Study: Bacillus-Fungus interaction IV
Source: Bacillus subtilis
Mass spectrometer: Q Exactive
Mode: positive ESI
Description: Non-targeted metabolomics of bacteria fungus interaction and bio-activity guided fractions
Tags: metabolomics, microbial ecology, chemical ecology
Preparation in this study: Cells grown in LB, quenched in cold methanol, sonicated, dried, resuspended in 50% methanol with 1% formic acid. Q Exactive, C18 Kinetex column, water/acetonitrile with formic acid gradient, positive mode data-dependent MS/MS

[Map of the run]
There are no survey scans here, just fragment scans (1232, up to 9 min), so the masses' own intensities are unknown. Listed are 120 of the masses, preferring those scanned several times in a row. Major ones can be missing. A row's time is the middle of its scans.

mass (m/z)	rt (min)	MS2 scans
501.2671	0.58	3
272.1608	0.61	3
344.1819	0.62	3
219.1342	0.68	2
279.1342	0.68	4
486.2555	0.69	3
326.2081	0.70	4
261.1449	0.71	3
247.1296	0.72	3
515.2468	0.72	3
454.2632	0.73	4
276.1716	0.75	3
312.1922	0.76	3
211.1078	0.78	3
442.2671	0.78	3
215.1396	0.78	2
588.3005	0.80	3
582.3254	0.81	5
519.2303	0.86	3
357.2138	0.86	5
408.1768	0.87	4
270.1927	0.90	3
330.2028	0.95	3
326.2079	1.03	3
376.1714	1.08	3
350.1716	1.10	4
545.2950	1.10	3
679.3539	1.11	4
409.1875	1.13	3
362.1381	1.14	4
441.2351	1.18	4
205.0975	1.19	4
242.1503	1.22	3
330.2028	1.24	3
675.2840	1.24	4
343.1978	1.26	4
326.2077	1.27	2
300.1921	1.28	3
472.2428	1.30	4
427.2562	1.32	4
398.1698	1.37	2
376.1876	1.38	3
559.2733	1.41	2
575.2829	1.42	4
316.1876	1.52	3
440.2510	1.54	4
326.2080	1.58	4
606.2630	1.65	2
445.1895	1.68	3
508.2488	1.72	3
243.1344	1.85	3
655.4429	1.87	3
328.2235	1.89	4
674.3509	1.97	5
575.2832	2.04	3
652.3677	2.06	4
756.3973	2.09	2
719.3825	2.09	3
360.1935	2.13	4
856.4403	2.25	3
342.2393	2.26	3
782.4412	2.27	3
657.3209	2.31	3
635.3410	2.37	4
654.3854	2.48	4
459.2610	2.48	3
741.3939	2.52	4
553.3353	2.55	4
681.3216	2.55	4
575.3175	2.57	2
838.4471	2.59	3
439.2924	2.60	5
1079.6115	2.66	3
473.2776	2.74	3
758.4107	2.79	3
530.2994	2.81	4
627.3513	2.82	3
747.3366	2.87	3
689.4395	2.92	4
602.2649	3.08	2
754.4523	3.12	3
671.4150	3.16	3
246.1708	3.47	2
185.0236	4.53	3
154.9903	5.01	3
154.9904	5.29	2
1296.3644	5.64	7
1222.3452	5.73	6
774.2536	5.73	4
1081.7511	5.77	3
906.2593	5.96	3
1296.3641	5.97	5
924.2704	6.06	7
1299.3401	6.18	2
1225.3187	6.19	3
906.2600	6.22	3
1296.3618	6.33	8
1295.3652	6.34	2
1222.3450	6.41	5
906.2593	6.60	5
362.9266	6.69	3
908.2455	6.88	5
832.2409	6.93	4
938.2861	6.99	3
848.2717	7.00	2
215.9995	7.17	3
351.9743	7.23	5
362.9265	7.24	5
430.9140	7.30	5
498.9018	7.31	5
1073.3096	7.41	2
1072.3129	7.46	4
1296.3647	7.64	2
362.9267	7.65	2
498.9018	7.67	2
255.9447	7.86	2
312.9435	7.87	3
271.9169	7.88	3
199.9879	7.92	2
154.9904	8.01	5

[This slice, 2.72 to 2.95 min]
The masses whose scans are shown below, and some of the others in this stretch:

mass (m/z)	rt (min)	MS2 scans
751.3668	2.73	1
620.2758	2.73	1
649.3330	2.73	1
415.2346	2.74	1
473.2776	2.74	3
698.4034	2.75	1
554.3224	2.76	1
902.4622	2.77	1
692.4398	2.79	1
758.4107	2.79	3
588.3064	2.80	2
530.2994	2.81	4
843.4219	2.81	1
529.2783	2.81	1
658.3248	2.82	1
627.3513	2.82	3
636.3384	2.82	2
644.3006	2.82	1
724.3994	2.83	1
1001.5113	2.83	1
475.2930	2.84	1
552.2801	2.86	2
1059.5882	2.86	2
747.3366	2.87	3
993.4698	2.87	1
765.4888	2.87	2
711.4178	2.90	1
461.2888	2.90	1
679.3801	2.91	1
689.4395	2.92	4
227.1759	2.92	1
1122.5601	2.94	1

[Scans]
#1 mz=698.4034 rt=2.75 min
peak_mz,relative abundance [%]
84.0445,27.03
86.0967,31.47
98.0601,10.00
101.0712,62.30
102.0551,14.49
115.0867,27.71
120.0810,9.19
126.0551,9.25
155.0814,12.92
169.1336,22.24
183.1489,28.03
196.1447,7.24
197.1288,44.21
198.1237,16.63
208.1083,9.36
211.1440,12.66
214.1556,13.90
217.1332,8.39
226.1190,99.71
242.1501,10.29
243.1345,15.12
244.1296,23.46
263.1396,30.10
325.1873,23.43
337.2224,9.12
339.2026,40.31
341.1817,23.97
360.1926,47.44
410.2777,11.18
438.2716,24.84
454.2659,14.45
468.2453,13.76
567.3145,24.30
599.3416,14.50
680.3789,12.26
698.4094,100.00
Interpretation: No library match. No confident formula. Fragments with one fitting formula: 120.0810 C8H10N+, 115.0867 C5H11N2O+, 102.0551 C4H8NO2+, 101.0712 C4H9N2O+, 86.0967 C5H12N+, 84.0445 C4H6NO+.

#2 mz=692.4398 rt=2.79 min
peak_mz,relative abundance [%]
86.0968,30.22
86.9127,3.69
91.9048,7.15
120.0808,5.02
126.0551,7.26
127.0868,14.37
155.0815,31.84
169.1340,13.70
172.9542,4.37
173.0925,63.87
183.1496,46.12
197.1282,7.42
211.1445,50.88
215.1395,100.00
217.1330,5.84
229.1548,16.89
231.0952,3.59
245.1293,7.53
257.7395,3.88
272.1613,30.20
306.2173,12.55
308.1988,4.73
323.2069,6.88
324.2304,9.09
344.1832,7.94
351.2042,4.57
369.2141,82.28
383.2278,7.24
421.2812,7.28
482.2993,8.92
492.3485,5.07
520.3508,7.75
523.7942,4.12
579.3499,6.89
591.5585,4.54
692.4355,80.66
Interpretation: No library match. No confident formula. Fragments with one fitting formula: 173.0925 C7H13N2O3+, 169.1340 C9H17N2O+, 127.0868 C6H11N2O+, 126.0551 C6H8NO2+, 120.0808 C8H10N+, 86.0968 C5H12N+.

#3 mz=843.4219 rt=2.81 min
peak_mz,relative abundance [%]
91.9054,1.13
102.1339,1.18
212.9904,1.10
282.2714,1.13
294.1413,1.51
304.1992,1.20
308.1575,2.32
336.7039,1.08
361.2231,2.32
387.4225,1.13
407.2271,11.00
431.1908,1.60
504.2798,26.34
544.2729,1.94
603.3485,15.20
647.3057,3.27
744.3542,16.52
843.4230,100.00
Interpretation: Best ion formula, uncertain: C38H60N8NaO12+. Confidence 0.58.
Possible structures for C38H60N8O12 [M+Na]+ (probability): 0.10 CC(C)CC(NC(=O)C(NC(=O)C1CCCN1C(=O)C(CCC(=O)O)NC(=O)C1CCC(=O)N1)C(C)C)C(=O)NCC(=O)N1CCCC1C(=O)NC(C(=O)O)C(C)C (in silico) | 0.90 not listed

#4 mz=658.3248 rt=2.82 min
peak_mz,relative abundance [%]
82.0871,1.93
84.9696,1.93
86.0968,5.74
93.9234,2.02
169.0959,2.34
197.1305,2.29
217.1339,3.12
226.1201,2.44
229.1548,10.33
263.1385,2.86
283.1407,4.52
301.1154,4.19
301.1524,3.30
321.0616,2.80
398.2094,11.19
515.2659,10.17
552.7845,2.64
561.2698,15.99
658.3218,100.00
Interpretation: Best ion formula, uncertain: C34H45N5NaO7+. Confidence 0.51.
Annotated peaks: 86.0968 C5H12N+ | 217.1339 C13H17N2O+ | 226.1201 C13H17NNaO+ | 229.1548 C11H21N2O3+ | 263.1385 C14H19N2O3+ | 321.0616 C16H9N4O4+ | 658.3218 C34H45N5NaO7+ (precursor)

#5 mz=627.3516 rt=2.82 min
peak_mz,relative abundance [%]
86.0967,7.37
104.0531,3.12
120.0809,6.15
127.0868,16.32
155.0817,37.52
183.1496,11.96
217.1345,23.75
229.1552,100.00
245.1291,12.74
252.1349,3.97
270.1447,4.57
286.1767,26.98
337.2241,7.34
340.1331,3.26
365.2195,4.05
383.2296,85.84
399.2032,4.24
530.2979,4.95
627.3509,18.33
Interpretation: Likely Isoleucine, L-prolyl-phenylalanyl-prolylglycyl-prolyl-, CCC(C)C(NC(=O)C1CCCN1C(=O)CNC(=O)C1CCCN1C(=O)C(Cc1ccccc1)NC(=O)C1CCCN1)C(=O)O or a close isomer (C32H46N6O7, [M+H]+). Confidence 0.72. Likely class: Polypeptides.
Annotated peaks: 86.0967 C5H12N+ | 120.0809 C8H10N+ | 127.0868 C6H11N2O+ | 155.0817 C7H11N2O2+ | 183.1496 C10H19N2O+ | 217.1345 C13H17N2O+ | 229.1552 C11H21N2O3+ | 245.1291 C14H17N2O2+ | 270.1447 C12H20N3O4+ | 286.1767 C13H24N3O4+ | 365.2195 C18H29N4O4+ | 383.2296 C18H31N4O5+ | 399.2032 C21H27N4O4+ | 530.2979 C27H40N5O6+ (C5H7NO lost) | 627.3509 C32H47N6O7+ (precursor)

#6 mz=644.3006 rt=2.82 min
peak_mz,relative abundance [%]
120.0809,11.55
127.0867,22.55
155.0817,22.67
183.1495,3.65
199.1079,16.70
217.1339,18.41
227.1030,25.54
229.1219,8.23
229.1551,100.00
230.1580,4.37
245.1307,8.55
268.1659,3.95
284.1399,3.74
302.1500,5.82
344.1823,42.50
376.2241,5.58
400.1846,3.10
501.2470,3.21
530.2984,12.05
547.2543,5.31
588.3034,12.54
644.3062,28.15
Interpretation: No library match. No confident formula. Fragments with one fitting formula: 155.0817 C7H11N2O2+, 127.0867 C6H11N2O+, 120.0809 C8H10N+.

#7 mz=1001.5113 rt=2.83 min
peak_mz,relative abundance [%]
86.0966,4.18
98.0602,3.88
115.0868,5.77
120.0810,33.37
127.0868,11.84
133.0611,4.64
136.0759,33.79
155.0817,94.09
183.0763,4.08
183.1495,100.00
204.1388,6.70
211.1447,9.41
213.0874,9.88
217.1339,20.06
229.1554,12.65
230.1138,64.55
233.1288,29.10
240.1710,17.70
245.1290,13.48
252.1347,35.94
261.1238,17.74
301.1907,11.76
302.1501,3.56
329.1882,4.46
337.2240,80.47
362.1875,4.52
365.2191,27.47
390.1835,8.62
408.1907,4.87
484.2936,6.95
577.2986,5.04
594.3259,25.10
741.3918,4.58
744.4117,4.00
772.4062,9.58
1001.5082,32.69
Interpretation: Tentatively CCC(C)C(NC(=O)C1CCCN1C(=O)CNC(=O)C1CCCN1C(=O)C(Cc1ccccc1)NC(=O)C1CCCN1C(=O)C(N)Cc1ccc(O)cc1)C(=O)N1CCCC1C(=O)NC(CC(N)=O)C(=O)O or a related isomer (C50H68N10O12, [M+H]+). Confidence 0.52.
Annotated peaks: 86.0966 C5H12N+ | 115.0868 C5H11N2O+ | 120.0810 C8H10N+ | 127.0868 C6H11N2O+ | 133.0611 C4H9N2O3+ | 136.0759 C8H10NO+ | 155.0817 C7H11N2O2+ | 183.0763 C8H11N2O3+ | 183.1495 C10H19N2O+ | 204.1388 C13H18NO+ | 211.1447 C11H19N2O2+ | 213.0874 C9H13N2O4+ | 217.1339 C13H17N2O+ | 229.1554 C11H21N2O3+ | 230.1138 C9H16N3O4+ | 233.1288 C13H17N2O2+ | 240.1710 C12H22N3O2+ | 245.1290 C14H17N2O2+ | 252.1347 C12H18N3O3+ | 261.1238 C14H17N2O3+ | 301.1907 C18H25N2O2+ | 1001.5082 C50H69N10O12+ (precursor)
Possible structures for C50H68N10O12 [M+H]+ (probability): 0.39 CCC(C)C(NC(=O)C1CCCN1C(=O)CNC(=O)C1CCCN1C(=O)C(Cc1ccccc1)NC(=O)C1CCCN1C(=O)C(N)Cc1ccc(O)cc1)C(=O)N1CCCC1C(=O)NC(CC(N)=O)C(=O)O | 0.61 not listed

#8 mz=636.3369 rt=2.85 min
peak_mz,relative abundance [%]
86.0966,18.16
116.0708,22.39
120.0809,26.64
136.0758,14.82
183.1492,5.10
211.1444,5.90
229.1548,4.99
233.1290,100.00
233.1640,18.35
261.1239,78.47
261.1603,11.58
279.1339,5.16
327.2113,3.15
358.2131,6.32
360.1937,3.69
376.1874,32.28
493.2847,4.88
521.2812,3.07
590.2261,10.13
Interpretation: C34H46N5O7+; most likely C34H45N5O7 as [M+H]+. No structure assigned. This scan alone may not settle the call. Confidence 0.72.
Annotated peaks: 86.0966 C5H12N+ | 116.0708 C5H10NO2+ | 120.0809 C8H10N+ | 136.0758 C8H10NO+ | 183.1492 C10H19N2O+ | 211.1444 C11H19N2O2+ | 229.1548 C11H21N2O3+ | 233.1290 C13H17N2O2+ | 261.1239 C14H17N2O3+ | 261.1603 C15H21N2O2+ | 279.1339 C14H19N2O4+ | 358.2131 C20H28N3O3+ | 376.1874 C19H26N3O5+ | 493.2847 C33H37N2O2+

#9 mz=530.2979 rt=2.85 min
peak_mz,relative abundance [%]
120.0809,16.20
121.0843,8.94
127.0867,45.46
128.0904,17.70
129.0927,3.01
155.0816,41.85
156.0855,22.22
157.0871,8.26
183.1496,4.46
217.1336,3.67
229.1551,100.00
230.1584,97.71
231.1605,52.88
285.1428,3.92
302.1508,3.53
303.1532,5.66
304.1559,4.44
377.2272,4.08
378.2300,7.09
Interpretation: Tentatively CCC(C)C(NC(=O)C1CCCN1C(=O)C(Cc1ccccc1)NC(=O)C1CCCN1C(=O)CN)C(=O)O or a related isomer (C27H39N5O6, [M+H]+). Confidence 0.52.
Annotated peaks: 120.0809 C8H10N+ | 127.0867 C6H11N2O+ | 155.0816 C7H11N2O2+ | 183.1496 C10H19N2O+ | 229.1551 C11H21N2O3+ | 304.1559 C17H22NO4+
Possible structures for C27H39N5O6 [M+H]+ (probability): 0.30 CCC(C)C(NC(=O)C1CCCN1C(=O)C(Cc1ccccc1)NC(=O)C1CCCN1C(=O)CN)C(=O)O | 0.11 CC(C)CC(NC(=O)C1CCCN1C(=O)C(Cc1ccccc1)NC(=O)C1CCCN1C(=O)CN)C(=O)O | 0.59 not listed

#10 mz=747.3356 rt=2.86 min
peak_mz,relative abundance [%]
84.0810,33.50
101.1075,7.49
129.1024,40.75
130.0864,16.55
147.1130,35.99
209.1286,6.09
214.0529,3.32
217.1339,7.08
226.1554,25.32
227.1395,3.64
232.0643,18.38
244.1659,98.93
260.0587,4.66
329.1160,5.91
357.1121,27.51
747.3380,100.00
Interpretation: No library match. Candidate ion formulas, none certain: C37H51N2O14+, score 0.10. Fragments with one fitting formula: 147.1130 C6H15N2O2+, 101.1075 C5H13N2+, 84.0810 C5H10N+.

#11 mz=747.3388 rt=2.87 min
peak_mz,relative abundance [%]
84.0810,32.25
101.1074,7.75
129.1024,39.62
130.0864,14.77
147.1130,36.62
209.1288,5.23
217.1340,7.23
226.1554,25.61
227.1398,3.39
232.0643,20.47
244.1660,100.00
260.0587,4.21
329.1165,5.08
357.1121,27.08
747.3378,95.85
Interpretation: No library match. No confident formula. Fragments with one fitting formula: 147.1130 C6H15N2O2+, 130.0864 C6H12NO2+, 129.1024 C6H13N2O+, 101.1074 C5H13N2+, 84.0810 C5H10N+.

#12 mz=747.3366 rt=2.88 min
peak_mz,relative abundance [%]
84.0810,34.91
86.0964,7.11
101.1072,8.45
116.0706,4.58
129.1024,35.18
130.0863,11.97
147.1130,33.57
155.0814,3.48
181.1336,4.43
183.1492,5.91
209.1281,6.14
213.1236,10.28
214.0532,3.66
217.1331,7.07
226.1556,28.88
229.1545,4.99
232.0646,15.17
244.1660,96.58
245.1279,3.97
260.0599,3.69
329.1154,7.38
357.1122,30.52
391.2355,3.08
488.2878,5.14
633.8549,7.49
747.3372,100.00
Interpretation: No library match. No confident formula. Fragments with one fitting formula: 147.1130 C6H15N2O2+, 129.1024 C6H13N2O+, 101.1072 C5H13N2+, 86.0964 C5H12N+, 84.0810 C5H10N+.

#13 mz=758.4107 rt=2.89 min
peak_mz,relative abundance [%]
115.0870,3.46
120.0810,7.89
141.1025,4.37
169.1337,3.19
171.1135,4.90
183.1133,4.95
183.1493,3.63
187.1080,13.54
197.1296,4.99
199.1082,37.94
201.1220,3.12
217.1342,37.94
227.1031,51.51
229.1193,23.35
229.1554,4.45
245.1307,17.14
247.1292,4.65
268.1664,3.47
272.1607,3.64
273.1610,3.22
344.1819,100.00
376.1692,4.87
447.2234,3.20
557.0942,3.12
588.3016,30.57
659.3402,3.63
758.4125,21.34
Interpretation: C37H56N7O10+; most likely C37H55N7O10 as [M+H]+. No structure assigned. Confidence 0.81.
Annotated peaks: 120.0810 C8H10N+ | 141.1025 C7H13N2O+ | 171.1135 C8H15N2O2+ | 183.1133 C9H15N2O2+ | 187.1080 C8H15N2O3+ | 197.1296 C10H17N2O2+ | 199.1082 C9H15N2O3+ | 217.1342 C13H17N2O+ | 229.1554 C11H21N2O3+ | 758.4125 C37H56N7O10+ (precursor)
Possible structures for C37H55N7O10 [M+H]+ (probability): 0.15 CC(NC(=O)C(N)C(C)C)C(=O)N1CCCC1C(=O)NC(Cc1ccccc1)C(=O)N1CCCC1C(=O)NC(CCC(=O)O)C(=O)NC(C(=O)O)C(C)C (in silico) | 0.85 not listed

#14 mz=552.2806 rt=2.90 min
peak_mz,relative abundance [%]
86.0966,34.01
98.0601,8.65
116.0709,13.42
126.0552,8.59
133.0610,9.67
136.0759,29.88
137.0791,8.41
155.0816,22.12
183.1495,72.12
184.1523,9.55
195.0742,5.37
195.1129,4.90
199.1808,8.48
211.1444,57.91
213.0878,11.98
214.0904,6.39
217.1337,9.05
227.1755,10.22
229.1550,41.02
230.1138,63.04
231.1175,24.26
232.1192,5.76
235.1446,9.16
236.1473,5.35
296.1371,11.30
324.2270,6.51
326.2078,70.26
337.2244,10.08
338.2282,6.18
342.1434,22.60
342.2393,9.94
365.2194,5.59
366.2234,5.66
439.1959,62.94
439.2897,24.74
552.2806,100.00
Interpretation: Comes out with scan 9, and the two masses fit one molecule, C27H39N5O6, as [M+H]+ there and [M+Na]+ here. Going by this scan only: Tentatively CC(C)CC(NC(=O)C1CCCN1C(=O)C(Cc1ccccc1)NC(=O)C1CCCN1C(=O)CN)C(=O)O or a related isomer (C27H39N5O6, [M+Na]+). This scan alone may not settle the call. Confidence 0.51.
Annotated peaks: 86.0966 C5H12N+ | 98.0601 C5H8NO+ | 116.0709 C5H10NO2+ | 126.0552 C6H8NO2+ | 133.0610 C4H9N2O3+ | 136.0759 C8H10NO+ | 155.0816 C7H11N2O2+ | 183.1495 C10H19N2O+ | 195.0742 C7H12N2NaO3+ | 195.1129 C10H15N2O2+ | 199.1808 C11H23N2O+ | 211.1444 C11H19N2O2+ | 214.0904 C5H13N5NaO3+ | 217.1337 C13H17N2O+ | 227.1755 C12H23N2O2+ | 229.1550 C11H21N2O3+ | 230.1138 C9H16N3O4+ | 235.1446 C13H19N2O2+ | 236.1473 C9H19N5NaO+ | 338.2282 C14H32N3O6+ | 342.1434 C16H21N3NaO4+ | 552.2806 C27H39N5NaO6+ (precursor)

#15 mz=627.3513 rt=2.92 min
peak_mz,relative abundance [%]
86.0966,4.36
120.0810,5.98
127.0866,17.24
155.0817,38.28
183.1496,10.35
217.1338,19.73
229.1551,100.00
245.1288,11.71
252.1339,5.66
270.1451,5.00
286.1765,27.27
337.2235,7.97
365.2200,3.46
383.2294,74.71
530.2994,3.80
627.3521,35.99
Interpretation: Likely Isoleucine, L-prolyl-phenylalanyl-prolylglycyl-prolyl-, CCC(C)C(NC(=O)C1CCCN1C(=O)CNC(=O)C1CCCN1C(=O)C(Cc1ccccc1)NC(=O)C1CCCN1)C(=O)O or a close isomer (C32H46N6O7, [M+H]+). Confidence 0.72.
Annotated peaks: 86.0966 C5H12N+ | 120.0810 C8H10N+ | 127.0866 C6H11N2O+ | 155.0817 C7H11N2O2+ | 183.1496 C10H19N2O+ | 217.1338 C13H17N2O+ | 229.1551 C11H21N2O3+ | 245.1288 C14H17N2O2+ | 252.1339 C12H18N3O3+ | 270.1451 C12H20N3O4+ | 286.1765 C13H24N3O4+ | 383.2294 C18H31N4O5+ | 627.3521 C32H47N6O7+ (precursor)

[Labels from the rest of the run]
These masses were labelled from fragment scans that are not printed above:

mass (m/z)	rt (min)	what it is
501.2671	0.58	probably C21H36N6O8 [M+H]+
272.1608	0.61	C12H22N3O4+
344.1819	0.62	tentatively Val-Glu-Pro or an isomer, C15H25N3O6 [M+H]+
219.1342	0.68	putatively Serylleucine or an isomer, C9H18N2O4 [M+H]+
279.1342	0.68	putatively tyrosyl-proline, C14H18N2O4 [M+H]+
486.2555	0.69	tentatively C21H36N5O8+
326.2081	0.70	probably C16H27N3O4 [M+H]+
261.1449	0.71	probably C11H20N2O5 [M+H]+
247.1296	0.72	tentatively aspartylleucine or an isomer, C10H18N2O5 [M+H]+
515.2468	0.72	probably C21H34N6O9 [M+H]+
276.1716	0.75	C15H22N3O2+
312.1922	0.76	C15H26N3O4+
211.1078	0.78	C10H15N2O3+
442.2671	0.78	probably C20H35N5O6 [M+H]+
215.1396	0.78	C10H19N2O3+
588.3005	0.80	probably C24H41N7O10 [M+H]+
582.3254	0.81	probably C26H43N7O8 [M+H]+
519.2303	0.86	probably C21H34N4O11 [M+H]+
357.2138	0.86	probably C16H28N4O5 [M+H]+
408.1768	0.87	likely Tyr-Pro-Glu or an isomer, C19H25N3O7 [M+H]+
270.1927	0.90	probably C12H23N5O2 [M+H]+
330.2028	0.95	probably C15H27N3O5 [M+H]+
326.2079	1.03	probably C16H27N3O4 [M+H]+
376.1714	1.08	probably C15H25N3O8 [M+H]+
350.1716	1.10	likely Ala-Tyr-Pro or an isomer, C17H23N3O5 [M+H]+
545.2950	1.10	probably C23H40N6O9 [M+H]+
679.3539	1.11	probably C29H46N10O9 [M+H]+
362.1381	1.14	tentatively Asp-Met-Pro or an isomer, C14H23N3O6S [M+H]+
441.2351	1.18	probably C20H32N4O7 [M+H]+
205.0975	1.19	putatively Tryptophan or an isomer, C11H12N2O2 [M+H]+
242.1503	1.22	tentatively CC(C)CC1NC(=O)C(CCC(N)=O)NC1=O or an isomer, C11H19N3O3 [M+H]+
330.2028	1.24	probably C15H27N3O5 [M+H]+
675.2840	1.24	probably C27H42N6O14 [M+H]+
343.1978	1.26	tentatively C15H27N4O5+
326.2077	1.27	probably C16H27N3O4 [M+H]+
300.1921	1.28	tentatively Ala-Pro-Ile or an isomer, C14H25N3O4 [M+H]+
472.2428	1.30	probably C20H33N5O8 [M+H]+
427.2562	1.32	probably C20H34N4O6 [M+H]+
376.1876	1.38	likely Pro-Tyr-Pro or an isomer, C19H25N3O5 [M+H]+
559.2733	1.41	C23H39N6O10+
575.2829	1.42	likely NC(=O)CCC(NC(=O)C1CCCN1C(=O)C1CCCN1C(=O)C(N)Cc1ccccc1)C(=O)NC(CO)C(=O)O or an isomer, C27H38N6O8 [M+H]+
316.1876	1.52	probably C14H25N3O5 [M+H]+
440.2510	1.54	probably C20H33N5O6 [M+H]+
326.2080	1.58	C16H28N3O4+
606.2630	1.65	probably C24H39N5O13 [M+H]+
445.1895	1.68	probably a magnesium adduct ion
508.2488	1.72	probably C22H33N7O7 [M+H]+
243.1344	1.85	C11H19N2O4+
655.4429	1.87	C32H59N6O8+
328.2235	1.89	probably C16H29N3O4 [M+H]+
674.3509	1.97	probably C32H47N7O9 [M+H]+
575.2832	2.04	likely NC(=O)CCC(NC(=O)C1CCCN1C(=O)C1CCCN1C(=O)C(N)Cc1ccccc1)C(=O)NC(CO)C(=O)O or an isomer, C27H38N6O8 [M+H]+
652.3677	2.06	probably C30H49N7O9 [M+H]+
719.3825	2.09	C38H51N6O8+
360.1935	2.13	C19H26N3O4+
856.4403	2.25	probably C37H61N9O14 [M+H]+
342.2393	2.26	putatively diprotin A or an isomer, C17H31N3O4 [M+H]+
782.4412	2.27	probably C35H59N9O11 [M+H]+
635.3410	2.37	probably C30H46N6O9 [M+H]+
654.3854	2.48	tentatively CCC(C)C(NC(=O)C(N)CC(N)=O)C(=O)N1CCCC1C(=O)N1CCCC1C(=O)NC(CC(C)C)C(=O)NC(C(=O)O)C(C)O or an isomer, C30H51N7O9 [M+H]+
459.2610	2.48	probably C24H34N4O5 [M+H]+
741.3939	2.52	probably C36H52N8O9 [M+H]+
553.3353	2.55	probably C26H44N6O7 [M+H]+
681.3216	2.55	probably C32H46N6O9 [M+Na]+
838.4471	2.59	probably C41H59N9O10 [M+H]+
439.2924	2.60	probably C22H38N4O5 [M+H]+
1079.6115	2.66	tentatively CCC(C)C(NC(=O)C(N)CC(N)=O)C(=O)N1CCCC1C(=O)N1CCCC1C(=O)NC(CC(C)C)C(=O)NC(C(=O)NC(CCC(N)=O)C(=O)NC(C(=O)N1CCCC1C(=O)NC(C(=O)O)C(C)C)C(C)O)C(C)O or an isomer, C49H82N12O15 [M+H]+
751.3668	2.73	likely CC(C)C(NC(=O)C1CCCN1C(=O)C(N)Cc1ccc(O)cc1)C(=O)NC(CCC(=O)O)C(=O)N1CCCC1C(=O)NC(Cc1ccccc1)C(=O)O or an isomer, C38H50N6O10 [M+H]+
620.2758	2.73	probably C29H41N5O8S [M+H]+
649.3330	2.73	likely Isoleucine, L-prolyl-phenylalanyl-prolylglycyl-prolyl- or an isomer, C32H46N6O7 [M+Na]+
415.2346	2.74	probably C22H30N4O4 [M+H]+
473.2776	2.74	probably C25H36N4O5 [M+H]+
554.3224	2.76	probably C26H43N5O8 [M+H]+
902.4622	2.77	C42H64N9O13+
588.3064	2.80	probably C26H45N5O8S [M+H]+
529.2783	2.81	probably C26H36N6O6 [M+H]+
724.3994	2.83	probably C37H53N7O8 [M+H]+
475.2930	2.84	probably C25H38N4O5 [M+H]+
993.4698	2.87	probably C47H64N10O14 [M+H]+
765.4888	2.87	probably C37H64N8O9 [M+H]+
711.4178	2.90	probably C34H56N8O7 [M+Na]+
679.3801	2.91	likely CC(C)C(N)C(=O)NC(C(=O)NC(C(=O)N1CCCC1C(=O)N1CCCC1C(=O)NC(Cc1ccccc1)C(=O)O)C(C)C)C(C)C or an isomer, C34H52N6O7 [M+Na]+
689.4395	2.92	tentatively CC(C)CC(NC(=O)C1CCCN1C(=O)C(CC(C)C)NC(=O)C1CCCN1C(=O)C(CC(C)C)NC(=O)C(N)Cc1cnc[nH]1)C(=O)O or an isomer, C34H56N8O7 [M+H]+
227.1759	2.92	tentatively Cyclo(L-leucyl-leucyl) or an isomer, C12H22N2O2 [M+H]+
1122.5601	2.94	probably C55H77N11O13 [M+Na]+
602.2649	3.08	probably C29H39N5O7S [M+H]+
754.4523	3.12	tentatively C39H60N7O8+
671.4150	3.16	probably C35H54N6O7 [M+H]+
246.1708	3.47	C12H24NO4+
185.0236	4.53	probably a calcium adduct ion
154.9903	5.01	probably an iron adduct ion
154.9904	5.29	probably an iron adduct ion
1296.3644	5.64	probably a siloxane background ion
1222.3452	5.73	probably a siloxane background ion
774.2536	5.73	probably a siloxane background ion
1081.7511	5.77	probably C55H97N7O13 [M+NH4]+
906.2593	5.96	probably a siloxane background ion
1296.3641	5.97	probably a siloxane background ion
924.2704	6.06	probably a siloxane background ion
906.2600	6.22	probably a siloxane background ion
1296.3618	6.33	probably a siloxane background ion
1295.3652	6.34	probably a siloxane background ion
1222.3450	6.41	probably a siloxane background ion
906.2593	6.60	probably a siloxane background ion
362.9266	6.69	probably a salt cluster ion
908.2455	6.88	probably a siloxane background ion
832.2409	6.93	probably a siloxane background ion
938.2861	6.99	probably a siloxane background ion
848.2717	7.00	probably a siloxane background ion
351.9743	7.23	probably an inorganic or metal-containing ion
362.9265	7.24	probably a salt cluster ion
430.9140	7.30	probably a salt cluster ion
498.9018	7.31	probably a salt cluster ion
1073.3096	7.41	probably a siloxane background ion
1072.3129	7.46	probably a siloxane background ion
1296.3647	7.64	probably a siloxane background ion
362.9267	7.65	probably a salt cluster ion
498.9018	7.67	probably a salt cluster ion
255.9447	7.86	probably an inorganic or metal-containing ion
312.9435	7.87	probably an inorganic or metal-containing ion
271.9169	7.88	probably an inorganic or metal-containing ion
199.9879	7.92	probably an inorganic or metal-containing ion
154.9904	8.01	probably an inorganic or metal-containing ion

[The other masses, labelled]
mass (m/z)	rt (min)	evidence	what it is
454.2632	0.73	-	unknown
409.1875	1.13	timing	probably [2M+H]+ of the molecule that gives 205.0975 (putatively Tryptophan or an isomer)
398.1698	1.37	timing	probably [M+Na]+ of the molecule that gives 376.1876 (likely Pro-Tyr-Pro or an isomer)
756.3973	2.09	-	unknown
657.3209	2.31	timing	probably [M+Na]+ of the molecule that gives 635.3410 (C30H46N6O9)
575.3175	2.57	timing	probably [M+Na]+ of the molecule that gives 553.3353 (C26H44N6O7)
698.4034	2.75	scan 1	unknown
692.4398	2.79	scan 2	unknown
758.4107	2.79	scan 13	probably C37H55N7O10 [M+H]+
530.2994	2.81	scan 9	tentatively CCC(C)C(NC(=O)C1CCCN1C(=O)C(Cc1ccccc1)NC(=O)C1CCCN1C(=O)CN)C(=O)O or an isomer, C27H39N5O6 [M+H]+
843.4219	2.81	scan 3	tentatively C38H60N8NaO12+
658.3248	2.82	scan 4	tentatively C34H45N5NaO7+
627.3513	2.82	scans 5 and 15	likely Isoleucine, L-prolyl-phenylalanyl-prolylglycyl-prolyl- or an isomer, C32H46N6O7 [M+H]+
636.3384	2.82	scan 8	probably C34H45N5O7 [M+H]+
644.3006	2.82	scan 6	unknown
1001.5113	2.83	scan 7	tentatively CCC(C)C(NC(=O)C1CCCN1C(=O)CNC(=O)C1CCCN1C(=O)C(Cc1ccccc1)NC(=O)C1CCCN1C(=O)C(N)Cc1ccc(O)cc1)C(=O)N1CCCC1C(=O)NC(CC(N)=O)C(=O)O or an isomer, C50H68N10O12 [M+H]+
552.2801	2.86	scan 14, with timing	tentatively CC(C)CC(NC(=O)C1CCCN1C(=O)C(Cc1ccccc1)NC(=O)C1CCCN1C(=O)CN)C(=O)O or an isomer, C27H39N5O6 [M+Na]+, though it may just be [M+Na]+ of the molecule that gives 530.2994 (C27H39N5O6)
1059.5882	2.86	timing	probably [2M+H]+ of the molecule that gives 530.2994 (C27H39N5O6)
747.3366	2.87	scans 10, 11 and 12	unknown
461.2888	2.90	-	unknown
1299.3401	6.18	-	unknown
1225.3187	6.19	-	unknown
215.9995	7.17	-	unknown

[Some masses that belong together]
- At 1.19 min, 2 masses probably come from one molecule, putatively Tryptophan or an isomer (C11H12N2O2): 205.0975 [M+H]+ and 409.1875 [2M+H]+.
- At 1.38 min, 2 masses probably come from one molecule, likely Pro-Tyr-Pro or an isomer (C19H25N3O5): 376.1876 [M+H]+ and 398.1698 [M+Na]+.
- At 2.37 min, 2 masses probably come from one molecule, C30H46N6O9: 635.3410 [M+H]+ and 657.3209 [M+Na]+.
- At 2.55 min, 2 masses probably come from one molecule, C26H44N6O7: 553.3353 [M+H]+ and 575.3175 [M+Na]+.
- At 2.81 min, 2 masses probably come from one molecule, tentatively CCC(C)C(NC(=O)C1CCCN1C(=O)C(Cc1ccccc1)NC(=O)C1CCCN1C(=O)CN)C(=O)O or an isomer (C27H39N5O6): 530.2994 [M+H]+ and 1059.5882 [2M+H]+.